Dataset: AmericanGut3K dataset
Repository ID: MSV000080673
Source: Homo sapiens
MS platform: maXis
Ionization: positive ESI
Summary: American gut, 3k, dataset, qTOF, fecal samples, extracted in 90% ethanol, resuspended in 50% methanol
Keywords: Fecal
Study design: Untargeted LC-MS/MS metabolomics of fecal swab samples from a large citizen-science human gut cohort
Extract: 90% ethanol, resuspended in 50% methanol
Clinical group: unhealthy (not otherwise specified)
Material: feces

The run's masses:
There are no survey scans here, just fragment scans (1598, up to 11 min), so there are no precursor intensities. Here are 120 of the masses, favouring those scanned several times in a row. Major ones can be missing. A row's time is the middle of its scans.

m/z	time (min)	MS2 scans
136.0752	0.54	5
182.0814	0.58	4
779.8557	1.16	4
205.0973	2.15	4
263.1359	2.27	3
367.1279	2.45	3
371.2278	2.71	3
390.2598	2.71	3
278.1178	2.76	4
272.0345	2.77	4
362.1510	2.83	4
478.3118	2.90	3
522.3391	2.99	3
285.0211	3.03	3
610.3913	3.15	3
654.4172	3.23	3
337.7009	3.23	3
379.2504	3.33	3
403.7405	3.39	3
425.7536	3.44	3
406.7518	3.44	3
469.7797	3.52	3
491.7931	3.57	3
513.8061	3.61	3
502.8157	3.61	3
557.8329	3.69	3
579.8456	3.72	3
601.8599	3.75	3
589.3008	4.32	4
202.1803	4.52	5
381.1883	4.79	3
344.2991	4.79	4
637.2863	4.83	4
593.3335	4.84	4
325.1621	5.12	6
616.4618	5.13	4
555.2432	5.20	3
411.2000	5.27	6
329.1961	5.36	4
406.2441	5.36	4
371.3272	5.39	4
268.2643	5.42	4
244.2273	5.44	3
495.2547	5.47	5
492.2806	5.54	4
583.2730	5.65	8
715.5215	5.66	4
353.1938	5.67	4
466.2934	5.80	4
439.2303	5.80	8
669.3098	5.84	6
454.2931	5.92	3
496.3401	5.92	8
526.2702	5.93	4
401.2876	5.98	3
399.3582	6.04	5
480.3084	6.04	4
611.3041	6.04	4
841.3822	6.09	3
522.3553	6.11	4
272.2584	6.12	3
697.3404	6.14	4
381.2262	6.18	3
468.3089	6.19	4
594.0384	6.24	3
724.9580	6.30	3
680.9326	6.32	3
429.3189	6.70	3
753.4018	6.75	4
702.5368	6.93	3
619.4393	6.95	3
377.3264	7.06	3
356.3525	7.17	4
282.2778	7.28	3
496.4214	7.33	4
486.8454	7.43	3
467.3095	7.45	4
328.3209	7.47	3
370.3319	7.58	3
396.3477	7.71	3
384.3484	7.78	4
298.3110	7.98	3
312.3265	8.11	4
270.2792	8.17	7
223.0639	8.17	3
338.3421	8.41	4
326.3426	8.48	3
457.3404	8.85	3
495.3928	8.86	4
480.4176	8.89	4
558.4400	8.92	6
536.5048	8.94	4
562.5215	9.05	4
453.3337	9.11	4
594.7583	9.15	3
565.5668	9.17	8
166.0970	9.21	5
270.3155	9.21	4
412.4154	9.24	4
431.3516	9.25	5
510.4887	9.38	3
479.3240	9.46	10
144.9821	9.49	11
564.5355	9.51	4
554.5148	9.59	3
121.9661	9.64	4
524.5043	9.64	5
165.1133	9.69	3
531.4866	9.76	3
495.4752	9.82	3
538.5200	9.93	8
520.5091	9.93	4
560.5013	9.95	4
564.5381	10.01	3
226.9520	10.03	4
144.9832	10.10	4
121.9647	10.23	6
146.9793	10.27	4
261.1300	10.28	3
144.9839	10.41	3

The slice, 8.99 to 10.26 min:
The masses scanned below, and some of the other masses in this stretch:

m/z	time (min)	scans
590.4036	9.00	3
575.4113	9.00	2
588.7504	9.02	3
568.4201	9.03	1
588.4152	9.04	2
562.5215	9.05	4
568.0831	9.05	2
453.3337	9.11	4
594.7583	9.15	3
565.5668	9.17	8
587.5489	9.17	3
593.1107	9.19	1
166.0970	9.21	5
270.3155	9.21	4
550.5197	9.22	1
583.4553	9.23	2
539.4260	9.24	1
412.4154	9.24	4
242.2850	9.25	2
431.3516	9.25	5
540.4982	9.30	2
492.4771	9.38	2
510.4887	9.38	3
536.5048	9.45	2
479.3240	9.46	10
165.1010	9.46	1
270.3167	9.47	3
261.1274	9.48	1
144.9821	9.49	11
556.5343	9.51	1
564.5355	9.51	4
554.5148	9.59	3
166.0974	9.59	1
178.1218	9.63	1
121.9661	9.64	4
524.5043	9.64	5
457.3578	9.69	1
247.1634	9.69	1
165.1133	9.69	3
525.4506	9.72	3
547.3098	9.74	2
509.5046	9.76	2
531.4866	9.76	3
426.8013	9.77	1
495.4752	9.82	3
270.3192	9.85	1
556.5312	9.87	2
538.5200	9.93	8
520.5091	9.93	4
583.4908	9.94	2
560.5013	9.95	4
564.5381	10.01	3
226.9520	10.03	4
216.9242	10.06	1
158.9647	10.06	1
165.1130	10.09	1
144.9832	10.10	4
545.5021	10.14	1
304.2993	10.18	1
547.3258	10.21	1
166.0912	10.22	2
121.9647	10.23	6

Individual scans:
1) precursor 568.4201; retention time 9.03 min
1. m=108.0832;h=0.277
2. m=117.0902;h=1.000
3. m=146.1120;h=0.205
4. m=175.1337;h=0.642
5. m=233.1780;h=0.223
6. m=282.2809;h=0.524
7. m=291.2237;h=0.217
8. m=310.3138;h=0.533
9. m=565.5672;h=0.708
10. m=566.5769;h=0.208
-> Ion formula probably C32H58NO7+. A better scan would help confirm this.

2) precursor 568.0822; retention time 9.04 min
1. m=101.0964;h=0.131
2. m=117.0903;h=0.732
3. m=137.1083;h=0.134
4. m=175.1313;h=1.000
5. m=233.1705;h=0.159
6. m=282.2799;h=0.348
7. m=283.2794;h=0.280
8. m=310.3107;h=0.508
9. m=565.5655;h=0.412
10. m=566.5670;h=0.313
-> Small ions: 101.0964 C6H13O+.

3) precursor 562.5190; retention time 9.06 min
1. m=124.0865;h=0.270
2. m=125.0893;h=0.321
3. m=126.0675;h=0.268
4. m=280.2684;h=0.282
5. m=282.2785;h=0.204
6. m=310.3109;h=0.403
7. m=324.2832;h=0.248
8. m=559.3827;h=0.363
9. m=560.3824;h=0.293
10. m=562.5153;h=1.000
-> Ion formula probably C36H68NO3+.

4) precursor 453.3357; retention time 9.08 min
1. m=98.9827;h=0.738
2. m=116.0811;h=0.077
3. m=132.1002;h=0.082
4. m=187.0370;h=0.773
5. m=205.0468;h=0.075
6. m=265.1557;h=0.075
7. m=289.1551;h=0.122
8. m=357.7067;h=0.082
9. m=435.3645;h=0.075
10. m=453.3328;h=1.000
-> Composition C30H45O3+; not identified further. A better scan would help confirm this. Some main peaks are unassigned, so the spectrum may be mixed.

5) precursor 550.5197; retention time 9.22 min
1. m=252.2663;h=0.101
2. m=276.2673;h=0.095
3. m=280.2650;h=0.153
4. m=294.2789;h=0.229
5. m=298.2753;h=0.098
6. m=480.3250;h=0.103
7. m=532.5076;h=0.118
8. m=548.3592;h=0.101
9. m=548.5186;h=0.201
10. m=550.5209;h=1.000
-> Ion formula probably C35H68NO3+.

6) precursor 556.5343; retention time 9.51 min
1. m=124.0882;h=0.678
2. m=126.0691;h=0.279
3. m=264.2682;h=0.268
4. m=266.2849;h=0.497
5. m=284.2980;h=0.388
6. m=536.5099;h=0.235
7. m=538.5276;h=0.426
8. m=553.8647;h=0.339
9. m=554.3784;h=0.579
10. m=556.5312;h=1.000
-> No annotation.

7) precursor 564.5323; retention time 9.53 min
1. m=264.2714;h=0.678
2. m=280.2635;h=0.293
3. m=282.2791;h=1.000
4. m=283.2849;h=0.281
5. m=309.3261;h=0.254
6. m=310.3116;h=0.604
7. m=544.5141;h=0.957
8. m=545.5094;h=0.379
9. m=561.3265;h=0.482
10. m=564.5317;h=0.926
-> Ion formula probably C36H70NO3+. A better scan would help confirm this.

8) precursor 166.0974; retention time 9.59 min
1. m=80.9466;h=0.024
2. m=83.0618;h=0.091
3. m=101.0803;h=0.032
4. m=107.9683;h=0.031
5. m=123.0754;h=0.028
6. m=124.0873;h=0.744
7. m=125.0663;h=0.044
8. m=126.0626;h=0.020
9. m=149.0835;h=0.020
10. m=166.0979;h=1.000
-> Ion C8H12N3O+, likely [M+H]+ of C8H11N3O; structure open. Likely class: Organonitrogen compounds. A better scan would help confirm this.
Structure candidates for C8H11N3O [M+H]+, most likely first: 0.06 N-(2,5-dimethylpyrimidin-4-yl)acetamide, CC(=O)Nc1nc(C)ncc1C (in silico); 0.05 N-(2,6-dimethylpyrimidin-4-yl)acetamide, CC(=O)Nc1cc(C)nc(C)n1 (in silico); 0.05 N-(4,6-dimethylpyrimidin-2-yl)acetamide, CC(=O)Nc1nc(C)cc(C)n1; 0.84 other
Peaks: 124.0873 C6H10N3+ (loss of C2H2O); 166.0979 C8H12N3O+ precursor

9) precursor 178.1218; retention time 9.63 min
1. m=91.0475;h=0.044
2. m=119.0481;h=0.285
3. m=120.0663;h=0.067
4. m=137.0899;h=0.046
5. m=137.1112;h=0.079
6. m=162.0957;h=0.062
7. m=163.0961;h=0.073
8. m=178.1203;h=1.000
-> Ranked ion formulas (unconfirmed): C11H16NO+, score 0.13. Neutral losses: C3H9N to 119.0481.

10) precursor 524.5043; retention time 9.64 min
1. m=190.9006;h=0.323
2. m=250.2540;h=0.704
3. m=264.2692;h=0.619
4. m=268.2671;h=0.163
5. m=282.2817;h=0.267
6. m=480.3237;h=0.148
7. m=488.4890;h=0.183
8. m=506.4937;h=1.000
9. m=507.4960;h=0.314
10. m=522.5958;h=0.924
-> Composition C33H66NO3+; not identified further. A better scan would help confirm this.

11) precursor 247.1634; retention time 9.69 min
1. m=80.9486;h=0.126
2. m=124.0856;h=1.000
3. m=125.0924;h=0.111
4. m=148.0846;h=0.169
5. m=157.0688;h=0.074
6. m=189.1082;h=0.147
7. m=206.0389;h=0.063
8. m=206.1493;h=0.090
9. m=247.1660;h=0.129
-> Composition C11H23N2O4+; not identified further. A better scan would help confirm this.

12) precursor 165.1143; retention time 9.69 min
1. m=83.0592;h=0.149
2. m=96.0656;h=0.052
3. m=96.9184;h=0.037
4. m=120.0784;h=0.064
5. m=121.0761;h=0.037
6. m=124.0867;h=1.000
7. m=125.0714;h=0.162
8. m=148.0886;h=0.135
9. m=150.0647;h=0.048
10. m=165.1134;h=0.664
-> Ion formula probably C8H13N4+. A better scan would help confirm this.
Peaks: 83.0592 C4H7N2+ (loss of C4H6N2); 124.0867 C6H10N3+ (loss of C2H3N); 165.1134 C8H13N4+ precursor

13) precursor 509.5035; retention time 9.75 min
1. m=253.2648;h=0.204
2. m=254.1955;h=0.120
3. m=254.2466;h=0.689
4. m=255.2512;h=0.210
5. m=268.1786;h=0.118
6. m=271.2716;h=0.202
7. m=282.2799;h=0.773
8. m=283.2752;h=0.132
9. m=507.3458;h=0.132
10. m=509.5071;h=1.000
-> Ranked ion formulas (unconfirmed): C32H65N2O2+, score 0.77. If right, neutral C32H64N2O2, [M+H]+. If C32H65N2O2+: assigned product ions: 283.2752 C17H35N2O+, 282.2799 C18H36NO+, 254.2466 C16H32NO+, 253.2648 C16H33N2+.

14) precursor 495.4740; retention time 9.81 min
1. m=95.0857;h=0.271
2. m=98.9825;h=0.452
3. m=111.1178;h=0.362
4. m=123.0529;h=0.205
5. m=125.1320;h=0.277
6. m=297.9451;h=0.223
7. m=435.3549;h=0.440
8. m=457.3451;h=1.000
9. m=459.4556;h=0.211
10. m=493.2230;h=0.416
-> Ion formula probably C32H63O3+. A better scan would help confirm this.

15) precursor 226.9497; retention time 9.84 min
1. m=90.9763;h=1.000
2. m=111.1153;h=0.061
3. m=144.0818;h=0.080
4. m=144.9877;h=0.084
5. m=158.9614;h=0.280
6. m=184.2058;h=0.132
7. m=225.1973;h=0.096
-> Likely salt cluster ion. A better scan would help confirm this.

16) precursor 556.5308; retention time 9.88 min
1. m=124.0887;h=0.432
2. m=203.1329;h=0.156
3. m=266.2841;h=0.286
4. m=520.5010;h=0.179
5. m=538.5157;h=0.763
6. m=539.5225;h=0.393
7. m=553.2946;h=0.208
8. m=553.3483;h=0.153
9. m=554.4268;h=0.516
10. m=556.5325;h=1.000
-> Tentatively the lipid Cer 34:0;O3 (C34H69NO4, [M+H]+).

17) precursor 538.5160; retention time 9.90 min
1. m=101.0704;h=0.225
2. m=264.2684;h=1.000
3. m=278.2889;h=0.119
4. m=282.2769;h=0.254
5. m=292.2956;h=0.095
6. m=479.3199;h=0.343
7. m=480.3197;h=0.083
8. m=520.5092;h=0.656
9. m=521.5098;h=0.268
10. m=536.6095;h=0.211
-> Cer 18:1;O2/16:0, C34H67NO3, [M+H]+; ceramide by its class-specific fragments.
Peaks: 264.2684 C18H34N+; 282.2769 C18H36NO+; 520.5092 C34H66NO2+ (loss of H2O)

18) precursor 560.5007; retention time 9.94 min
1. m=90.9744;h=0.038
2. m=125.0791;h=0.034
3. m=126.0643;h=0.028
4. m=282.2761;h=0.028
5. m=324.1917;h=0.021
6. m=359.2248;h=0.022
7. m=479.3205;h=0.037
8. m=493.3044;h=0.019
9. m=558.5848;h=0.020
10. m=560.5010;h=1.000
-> Comes out with scan 17, and the two masses fit one molecule, C34H67NO3, as [M+H]+ there and [M+Na]+ here. From this scan alone: Ion formula probably C36H66NO3+. A better scan would help confirm this.

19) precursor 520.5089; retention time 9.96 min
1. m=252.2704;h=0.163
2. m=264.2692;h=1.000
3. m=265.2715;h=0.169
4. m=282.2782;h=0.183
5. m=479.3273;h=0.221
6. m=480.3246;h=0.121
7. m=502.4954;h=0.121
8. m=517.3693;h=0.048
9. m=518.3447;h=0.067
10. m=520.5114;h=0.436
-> Elutes with scan 17, and the two masses fit one molecule, C34H67NO3, as [M+H]+ there and [M+H-H2O]+ here. The ion is then C34H66NO2+.
Peaks: 264.2692 C18H34N+; 282.2782 C18H36NO+; 502.4954 C34H64NO+ (loss of H2O); 520.5114 C34H66NO2+ precursor

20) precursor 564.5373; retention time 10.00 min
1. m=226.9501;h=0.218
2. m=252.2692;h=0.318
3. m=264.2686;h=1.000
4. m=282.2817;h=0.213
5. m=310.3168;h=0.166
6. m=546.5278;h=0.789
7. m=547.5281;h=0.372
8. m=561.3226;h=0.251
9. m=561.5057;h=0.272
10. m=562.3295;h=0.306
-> Composition C36H70NO3+; not identified further. A better scan would help confirm this.

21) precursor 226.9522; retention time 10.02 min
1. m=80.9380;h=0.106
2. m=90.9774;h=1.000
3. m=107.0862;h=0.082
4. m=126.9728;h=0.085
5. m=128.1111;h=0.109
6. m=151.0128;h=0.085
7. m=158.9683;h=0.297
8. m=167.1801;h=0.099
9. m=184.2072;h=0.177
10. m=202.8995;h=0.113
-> Likely salt cluster ion.

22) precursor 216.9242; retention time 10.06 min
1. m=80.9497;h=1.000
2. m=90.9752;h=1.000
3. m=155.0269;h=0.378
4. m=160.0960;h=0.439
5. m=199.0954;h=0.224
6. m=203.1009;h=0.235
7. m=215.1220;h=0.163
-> Likely salt cluster ion: C2H2O4ClNa4+. A better scan would help confirm this.

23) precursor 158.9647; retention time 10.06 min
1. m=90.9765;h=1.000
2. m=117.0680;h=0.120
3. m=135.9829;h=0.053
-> Likely salt cluster ion.

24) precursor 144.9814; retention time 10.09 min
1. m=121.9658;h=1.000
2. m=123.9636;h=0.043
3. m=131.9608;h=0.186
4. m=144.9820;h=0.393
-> Likely inorganic or metal-containing ion.

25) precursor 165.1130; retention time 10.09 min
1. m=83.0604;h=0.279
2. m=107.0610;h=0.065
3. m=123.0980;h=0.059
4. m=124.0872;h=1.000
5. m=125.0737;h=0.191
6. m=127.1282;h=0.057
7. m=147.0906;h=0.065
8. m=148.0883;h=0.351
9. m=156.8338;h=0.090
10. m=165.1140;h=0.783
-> Composition C8H13N4+; not identified further. A better scan would help confirm this.
Peaks: 83.0604 C4H7N2+ (loss of C4H6N2); 107.0610 C6H7N2+ (loss of C2H6N2); 124.0872 C6H10N3+ (loss of C2H3N); 165.1140 C8H13N4+ precursor

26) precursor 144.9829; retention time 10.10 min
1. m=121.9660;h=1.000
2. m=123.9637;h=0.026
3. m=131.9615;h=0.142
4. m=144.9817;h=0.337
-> Likely inorganic or metal-containing ion.

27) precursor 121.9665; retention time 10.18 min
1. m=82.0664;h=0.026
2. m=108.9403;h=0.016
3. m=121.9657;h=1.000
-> Likely inorganic or metal-containing ion. A better scan would help confirm this.

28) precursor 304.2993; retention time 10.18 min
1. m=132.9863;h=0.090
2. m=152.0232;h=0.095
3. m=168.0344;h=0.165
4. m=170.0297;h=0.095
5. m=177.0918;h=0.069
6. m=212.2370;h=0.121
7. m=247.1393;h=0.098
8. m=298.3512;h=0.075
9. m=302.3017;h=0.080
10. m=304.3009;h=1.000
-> Ion formula probably C21H38N+.

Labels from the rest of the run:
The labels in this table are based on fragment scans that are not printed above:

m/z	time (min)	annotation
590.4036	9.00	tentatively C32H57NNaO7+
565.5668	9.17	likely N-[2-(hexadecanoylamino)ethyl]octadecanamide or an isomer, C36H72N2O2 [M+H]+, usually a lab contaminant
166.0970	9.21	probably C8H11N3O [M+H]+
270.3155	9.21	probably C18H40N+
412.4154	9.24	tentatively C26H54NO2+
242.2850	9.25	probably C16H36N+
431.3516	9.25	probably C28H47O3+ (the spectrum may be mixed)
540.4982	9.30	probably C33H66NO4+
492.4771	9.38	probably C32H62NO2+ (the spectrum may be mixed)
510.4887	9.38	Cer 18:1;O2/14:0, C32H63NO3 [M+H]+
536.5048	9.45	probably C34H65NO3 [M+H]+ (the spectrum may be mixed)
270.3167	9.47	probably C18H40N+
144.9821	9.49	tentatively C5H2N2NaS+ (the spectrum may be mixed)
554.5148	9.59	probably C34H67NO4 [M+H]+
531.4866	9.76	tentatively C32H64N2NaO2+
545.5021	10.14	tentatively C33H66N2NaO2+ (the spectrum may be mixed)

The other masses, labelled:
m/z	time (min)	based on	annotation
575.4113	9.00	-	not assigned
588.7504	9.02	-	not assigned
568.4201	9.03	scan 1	tentatively C32H58NO7+
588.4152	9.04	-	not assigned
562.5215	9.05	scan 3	tentatively C36H68NO3+
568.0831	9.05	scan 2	not assigned
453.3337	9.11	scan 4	probably C30H45O3+ (the spectrum may be mixed)
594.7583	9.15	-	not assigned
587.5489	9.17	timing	probably [M+Na]+ of the molecule that gives 565.5668 (likely N-[2-(hexadecanoylamino)ethyl]octadecanamide or an isomer), usually a lab contaminant
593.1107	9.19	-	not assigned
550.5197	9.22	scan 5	tentatively C35H68NO3+
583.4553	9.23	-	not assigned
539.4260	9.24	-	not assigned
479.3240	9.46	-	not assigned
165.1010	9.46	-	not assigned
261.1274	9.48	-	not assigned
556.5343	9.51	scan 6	not assigned
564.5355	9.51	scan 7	tentatively C36H70NO3+
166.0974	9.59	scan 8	probably C8H11N3O [M+H]+
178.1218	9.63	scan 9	not assigned
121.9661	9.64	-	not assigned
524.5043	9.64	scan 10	probably C33H66NO3+
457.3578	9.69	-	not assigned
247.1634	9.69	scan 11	probably C11H23N2O4+
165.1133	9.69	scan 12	tentatively C8H13N4+
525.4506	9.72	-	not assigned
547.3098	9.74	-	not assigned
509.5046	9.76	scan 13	not assigned
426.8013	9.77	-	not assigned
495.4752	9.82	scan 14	tentatively C32H63O3+
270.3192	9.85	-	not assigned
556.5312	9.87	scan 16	tentatively Cer 34:0;O3, C34H69NO4 [M+H]+
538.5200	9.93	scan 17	Cer 18:1;O2/16:0, C34H67NO3 [M+H]+
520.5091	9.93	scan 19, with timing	probably [M+H-H2O]+ of the molecule that gives 538.5200 (Cer 18:1;O2/16:0)
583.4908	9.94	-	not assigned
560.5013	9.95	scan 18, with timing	tentatively C36H66NO3+, though it may just be [M+Na]+ of the molecule that gives 538.5200 (Cer 18:1;O2/16:0)
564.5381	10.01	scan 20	probably C36H70NO3+
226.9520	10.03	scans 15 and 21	probably a salt cluster ion
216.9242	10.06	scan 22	probably a salt cluster ion
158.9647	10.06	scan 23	probably a salt cluster ion
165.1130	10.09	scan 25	probably C8H13N4+
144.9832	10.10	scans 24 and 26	probably an inorganic or metal-containing ion
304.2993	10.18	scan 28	tentatively C21H38N+
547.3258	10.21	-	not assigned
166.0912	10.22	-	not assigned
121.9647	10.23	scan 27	probably an inorganic or metal-containing ion

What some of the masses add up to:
- At 9.17 min, 2 masses probably come from one molecule, likely N-[2-(hexadecanoylamino)ethyl]octadecanamide or an isomer (C36H72N2O2), usually a lab contaminant: 565.5668 [M+H]+ and 587.5489 [M+Na]+.
- At 9.93 min, 2 masses probably come from one molecule, Cer 18:1;O2/16:0 (C34H67NO3): 538.5200 [M+H]+ and 520.5091 [M+H-H2O]+.